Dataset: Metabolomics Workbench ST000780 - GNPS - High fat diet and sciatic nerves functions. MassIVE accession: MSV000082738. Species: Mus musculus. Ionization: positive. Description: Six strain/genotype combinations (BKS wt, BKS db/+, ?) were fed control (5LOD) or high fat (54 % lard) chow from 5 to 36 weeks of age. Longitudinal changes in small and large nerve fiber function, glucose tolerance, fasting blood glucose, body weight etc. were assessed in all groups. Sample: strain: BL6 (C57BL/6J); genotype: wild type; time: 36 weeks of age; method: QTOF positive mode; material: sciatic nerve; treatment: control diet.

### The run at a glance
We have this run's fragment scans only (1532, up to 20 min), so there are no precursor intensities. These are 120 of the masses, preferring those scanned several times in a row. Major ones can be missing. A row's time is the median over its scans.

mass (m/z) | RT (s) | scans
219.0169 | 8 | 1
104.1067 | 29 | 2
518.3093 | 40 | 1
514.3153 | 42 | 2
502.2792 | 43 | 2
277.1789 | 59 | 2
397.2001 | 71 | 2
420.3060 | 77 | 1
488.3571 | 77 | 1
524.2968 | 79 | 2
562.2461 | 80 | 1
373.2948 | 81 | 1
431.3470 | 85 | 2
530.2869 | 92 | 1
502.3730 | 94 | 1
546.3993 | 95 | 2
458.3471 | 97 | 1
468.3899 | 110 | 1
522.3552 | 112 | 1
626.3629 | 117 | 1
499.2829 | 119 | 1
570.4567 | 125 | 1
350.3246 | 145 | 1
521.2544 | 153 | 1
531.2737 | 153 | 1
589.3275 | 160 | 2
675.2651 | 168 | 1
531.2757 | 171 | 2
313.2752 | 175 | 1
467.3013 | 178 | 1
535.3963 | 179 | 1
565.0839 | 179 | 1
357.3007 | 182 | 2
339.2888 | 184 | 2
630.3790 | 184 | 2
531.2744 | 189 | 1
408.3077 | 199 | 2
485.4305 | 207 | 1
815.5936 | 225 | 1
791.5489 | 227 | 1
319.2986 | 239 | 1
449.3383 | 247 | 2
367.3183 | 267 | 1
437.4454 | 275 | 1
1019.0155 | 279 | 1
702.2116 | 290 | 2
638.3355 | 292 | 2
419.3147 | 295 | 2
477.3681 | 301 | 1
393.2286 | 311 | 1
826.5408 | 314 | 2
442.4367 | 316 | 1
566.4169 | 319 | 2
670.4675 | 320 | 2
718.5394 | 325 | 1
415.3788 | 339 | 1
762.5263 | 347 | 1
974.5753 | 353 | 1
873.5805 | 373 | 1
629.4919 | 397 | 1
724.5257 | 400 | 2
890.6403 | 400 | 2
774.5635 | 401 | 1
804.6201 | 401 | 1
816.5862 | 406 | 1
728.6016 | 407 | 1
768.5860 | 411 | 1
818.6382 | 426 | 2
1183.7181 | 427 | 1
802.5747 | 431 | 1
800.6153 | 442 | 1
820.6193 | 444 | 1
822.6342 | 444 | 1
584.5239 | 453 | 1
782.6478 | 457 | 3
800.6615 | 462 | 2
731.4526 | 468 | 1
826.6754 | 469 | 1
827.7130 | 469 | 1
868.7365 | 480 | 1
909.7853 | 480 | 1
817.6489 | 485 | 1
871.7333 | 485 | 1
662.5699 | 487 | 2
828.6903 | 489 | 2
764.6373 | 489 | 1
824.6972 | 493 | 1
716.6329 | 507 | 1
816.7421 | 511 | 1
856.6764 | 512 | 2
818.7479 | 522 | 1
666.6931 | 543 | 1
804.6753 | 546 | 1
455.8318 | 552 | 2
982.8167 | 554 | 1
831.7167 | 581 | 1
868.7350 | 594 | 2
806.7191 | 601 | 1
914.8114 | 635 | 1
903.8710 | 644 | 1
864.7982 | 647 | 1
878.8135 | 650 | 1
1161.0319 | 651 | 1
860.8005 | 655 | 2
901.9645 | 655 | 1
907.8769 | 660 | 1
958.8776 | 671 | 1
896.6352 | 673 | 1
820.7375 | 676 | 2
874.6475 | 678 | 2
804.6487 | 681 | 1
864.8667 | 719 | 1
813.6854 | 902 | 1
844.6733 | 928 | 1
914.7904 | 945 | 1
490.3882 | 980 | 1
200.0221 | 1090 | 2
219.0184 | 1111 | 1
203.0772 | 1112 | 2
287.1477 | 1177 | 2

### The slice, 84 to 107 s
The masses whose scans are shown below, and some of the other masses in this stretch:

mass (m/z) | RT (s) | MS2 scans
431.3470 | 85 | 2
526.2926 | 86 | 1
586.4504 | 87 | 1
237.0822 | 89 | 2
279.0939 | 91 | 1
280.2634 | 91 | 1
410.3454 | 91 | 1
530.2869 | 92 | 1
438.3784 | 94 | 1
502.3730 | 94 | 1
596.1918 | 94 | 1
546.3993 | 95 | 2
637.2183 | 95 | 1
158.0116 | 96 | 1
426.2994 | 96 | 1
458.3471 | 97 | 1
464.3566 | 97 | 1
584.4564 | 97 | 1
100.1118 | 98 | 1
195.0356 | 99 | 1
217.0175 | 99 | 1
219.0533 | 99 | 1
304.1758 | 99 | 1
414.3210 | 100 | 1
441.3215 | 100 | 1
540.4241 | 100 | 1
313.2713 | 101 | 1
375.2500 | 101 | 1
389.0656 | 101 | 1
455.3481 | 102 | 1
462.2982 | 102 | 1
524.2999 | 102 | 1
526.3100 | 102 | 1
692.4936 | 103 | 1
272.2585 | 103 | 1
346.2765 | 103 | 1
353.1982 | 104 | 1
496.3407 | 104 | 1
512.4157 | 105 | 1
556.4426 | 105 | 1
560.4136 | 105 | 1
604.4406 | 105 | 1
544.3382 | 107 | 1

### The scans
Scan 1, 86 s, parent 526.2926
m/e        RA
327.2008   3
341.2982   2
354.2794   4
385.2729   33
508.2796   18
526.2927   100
Fragments are those of a lysophosphatidylethanolamine. Mass fits LPE 22:6, C27H44NO7P, as [M+H]+.

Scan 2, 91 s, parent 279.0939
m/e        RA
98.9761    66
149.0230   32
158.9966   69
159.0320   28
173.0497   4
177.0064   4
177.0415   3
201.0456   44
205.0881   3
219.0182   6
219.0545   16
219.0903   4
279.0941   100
Composition C18H16OP+; not identified further. Some main peaks are unassigned, so the spectrum may be mixed.

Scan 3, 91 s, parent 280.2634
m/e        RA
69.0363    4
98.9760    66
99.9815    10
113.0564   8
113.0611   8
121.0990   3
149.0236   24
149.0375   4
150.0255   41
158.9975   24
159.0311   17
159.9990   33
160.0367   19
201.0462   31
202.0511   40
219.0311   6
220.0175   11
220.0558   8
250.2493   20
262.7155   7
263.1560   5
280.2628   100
Best ion formula, uncertain: C18H34NO+. Another ion of the same compound would help confirm this. Some main peaks are unassigned, so the spectrum may be mixed.

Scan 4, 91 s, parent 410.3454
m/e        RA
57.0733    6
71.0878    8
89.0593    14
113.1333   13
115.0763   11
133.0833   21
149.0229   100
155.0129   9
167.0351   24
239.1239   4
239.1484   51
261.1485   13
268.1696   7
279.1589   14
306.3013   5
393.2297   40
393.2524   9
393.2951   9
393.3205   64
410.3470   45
Fragments: 393.3205 C21H45O6+, 239.1484 C10H23O6+, 115.0763 C6H11O2+, 113.1333 C8H17+. Ion C21H48NO6+, likely [M+NH4]+ of C21H44O6; structure open.

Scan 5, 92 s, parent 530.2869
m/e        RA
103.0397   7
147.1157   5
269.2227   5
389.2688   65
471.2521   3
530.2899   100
Fragment formulas: 471.2521 C24H40O7P+, 389.2688 C24H37O4+, 147.1157 C11H15+, 103.0397 C4H7O3+. Composition C26H45NO8P+; not identified further. Confidence 0.97.

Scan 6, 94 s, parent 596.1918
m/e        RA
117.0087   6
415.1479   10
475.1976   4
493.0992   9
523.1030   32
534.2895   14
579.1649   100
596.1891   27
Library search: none. Formula candidates: C22H34N3O16+, score 0.32. Mass differences fit NH3 to 579.1649.

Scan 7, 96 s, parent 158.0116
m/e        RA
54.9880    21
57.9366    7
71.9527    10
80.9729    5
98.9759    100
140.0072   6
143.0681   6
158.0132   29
Likely inorganic or metal-containing ion. Confidence 0.80.

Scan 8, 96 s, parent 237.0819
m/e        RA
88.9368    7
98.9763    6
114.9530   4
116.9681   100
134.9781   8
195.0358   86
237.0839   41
Likely inorganic or metal-containing ion. Confidence 0.93.

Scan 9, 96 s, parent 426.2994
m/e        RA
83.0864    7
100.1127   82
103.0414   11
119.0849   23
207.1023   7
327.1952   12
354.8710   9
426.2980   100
Assigned product ions: 327.1952 C21H27O3+, 207.1023 C12H15O3+, 119.0849 C9H11+, 100.1127 C6H14N+, 83.0864 C6H11+. Best ion formula, uncertain: C27H40NO3+. Confidence 0.85.

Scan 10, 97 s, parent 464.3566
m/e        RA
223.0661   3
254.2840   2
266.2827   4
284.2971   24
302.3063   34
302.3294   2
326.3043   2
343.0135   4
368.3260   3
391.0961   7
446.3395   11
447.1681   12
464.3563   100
A weak lead: HexSPB 18:0;O2, C24H49NO7, [M+H]+. Confidence 0.56.

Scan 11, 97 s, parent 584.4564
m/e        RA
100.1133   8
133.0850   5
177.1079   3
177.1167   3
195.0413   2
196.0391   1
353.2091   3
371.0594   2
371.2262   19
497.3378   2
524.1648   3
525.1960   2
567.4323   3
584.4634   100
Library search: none. No confident formula. Mass differences fit NH3 to 567.4323. By mass alone: 100.1133 C6H14N+.

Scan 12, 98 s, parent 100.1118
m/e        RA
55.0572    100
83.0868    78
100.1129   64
Composition C6H14N+; not identified further.

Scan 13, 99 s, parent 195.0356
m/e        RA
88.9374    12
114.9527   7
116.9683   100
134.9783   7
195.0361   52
Likely inorganic or metal-containing ion. Confidence 0.80.

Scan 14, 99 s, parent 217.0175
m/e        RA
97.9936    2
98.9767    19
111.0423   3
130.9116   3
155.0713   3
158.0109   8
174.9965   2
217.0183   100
Probably not a sample metabolite as such: iron adduct ion, FeC10H11NO+. Confidence 0.55.

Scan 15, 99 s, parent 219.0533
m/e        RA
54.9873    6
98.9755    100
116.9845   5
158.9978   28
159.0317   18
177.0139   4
Likely metal adduct ion. Confidence 0.60.

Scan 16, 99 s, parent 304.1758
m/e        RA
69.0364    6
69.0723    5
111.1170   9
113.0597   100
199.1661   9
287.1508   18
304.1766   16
Assigned product ions: 287.1508 C14H23O6+, 113.0597 C6H9O2+, 111.1170 C8H15+. [M+NH4]+ of C14H22O6; a weak lead is C=C(C)C(=O)OCCOCCOCCOC(=O)C(=C)C or something close to it. Confidence 0.52.
Candidates for C14H22O6 [M+NH4]+, with the chance of each: C=C(C)C(=O)OCCOCCOCCOC(=O)C(=C)C 46%; not listed 54%

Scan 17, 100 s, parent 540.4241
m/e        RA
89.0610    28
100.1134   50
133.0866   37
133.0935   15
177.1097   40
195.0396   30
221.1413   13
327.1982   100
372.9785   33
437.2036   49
Best ion formula, uncertain: C31H58NO6+. The call may need more than this one scan.

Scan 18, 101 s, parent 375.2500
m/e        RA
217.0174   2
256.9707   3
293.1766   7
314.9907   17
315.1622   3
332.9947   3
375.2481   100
Composition C21H36NaO4+; not identified further. Another ion of the same compound would help confirm this.

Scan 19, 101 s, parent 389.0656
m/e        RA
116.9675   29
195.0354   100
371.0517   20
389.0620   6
Possibly a dimer of the ion at 195.0354. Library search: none. No confident formula.

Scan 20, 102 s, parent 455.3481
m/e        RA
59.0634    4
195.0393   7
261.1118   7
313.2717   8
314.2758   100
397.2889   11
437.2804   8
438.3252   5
Composition C25H47N2O5+; not identified further. Another ion of the same compound would help confirm this.

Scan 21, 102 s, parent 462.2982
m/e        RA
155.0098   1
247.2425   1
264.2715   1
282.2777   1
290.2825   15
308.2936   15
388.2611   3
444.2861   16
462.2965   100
A weak lead: LPE O-18:3, C23H44NO6P, [M+H]+. Another ion of the same compound would help confirm this. Confidence 0.54.

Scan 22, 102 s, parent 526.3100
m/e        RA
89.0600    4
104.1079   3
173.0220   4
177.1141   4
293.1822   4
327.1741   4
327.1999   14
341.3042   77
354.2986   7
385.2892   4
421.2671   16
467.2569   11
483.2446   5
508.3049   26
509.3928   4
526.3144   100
Assigned ions: 508.3049 C24H47NO8P+, 385.2892 C22H42O3P+, 354.2986 C21H40NO3+, 341.3042 C21H41O3+, 173.0220 C3H10O6P+, 89.0600 C4H9O2+. A weak lead: LPS 18:0, C24H48NO9P, [M+H]+. Confidence 0.63.

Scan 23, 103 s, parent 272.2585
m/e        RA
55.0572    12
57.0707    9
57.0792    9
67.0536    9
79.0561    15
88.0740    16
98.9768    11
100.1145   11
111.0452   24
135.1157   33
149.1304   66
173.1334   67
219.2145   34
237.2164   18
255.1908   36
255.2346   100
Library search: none. No confident formula. By mass alone: 57.0707 C4H9+.

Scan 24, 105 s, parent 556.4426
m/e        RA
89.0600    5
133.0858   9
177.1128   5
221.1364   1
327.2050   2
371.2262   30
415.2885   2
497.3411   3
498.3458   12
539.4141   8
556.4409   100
[M+NH4]+ of C28H58O9; probably Octaethylene glycol monododecyl ether, CCCCCCCCCCCCOCCOCCOCCOCCOCCOCCOCCOCCO or a near isomer. Confidence 0.72.

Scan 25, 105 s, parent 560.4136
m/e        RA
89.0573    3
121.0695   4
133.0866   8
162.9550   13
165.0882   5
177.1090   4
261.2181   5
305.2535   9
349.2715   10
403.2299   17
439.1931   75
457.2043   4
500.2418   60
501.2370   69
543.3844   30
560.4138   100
Ion C30H58NO8+, likely [M+NH4]+ of C30H54O8; structure open.

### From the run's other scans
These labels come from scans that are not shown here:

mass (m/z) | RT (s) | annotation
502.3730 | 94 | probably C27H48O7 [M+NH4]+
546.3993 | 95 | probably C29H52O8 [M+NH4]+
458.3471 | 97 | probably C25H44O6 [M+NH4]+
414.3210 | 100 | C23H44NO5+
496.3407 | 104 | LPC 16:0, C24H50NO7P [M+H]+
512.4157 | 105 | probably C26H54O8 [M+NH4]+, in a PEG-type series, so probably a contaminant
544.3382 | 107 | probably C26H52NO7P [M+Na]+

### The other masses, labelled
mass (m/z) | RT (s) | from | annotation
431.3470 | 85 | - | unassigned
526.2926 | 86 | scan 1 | LPE 22:6, C27H44NO7P [M+H]+
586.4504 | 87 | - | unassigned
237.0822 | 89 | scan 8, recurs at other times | probably an inorganic or metal-containing ion (perhaps background, or a peak's tail)
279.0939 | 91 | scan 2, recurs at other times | probably C18H16OP+ (the spectrum may be mixed) (perhaps background, or a peak's tail)
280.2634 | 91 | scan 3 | tentatively C18H34NO+ (the spectrum may be mixed)
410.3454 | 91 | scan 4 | probably C21H44O6 [M+NH4]+
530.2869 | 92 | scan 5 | C26H45NO8P+
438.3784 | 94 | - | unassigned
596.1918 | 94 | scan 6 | unassigned
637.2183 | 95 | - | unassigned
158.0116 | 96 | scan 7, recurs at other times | probably an inorganic or metal-containing ion (perhaps background, or a peak's tail)
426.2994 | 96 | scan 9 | tentatively C27H40NO3+
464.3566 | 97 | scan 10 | tentatively HexSPB 18:0;O2, C24H49NO7 [M+H]+
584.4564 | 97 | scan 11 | unassigned
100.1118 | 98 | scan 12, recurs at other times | probably C6H14N+ (perhaps background, or a peak's tail)
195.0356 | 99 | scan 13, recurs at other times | probably an inorganic or metal-containing ion (perhaps background, or a peak's tail)
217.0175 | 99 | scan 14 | probably an iron adduct ion
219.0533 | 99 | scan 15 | probably a metal adduct ion
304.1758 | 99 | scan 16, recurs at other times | tentatively C=C(C)C(=O)OCCOCCOCCOC(=O)C(=C)C or an isomer, C14H22O6 [M+NH4]+, usually a lab contaminant (perhaps background, or a peak's tail)
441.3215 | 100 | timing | probably [M+H]+ of the molecule that gives 458.3471 (C25H44O6)
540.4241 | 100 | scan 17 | tentatively C31H58NO6+
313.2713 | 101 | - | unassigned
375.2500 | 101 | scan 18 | probably C21H36NaO4+
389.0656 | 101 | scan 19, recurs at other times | unassigned (perhaps background, or a peak's tail)
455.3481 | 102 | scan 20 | probably C25H47N2O5+
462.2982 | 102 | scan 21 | tentatively LPE O-18:3, C23H44NO6P [M+H]+
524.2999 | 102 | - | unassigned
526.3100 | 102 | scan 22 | tentatively LPS 18:0, C24H48NO9P [M+H]+
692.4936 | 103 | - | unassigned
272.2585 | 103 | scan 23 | unassigned
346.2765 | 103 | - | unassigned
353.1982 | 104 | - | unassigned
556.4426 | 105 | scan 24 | likely Octaethylene glycol monododecyl ether or an isomer, C28H58O9 [M+NH4]+, usually a lab contaminant
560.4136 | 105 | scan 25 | probably C30H54O8 [M+NH4]+
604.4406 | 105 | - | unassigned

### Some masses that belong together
- At 97 s, 2 masses probably come from one molecule, C25H44O6: 458.3471 [M+NH4]+ and 441.3215 [M+H]+.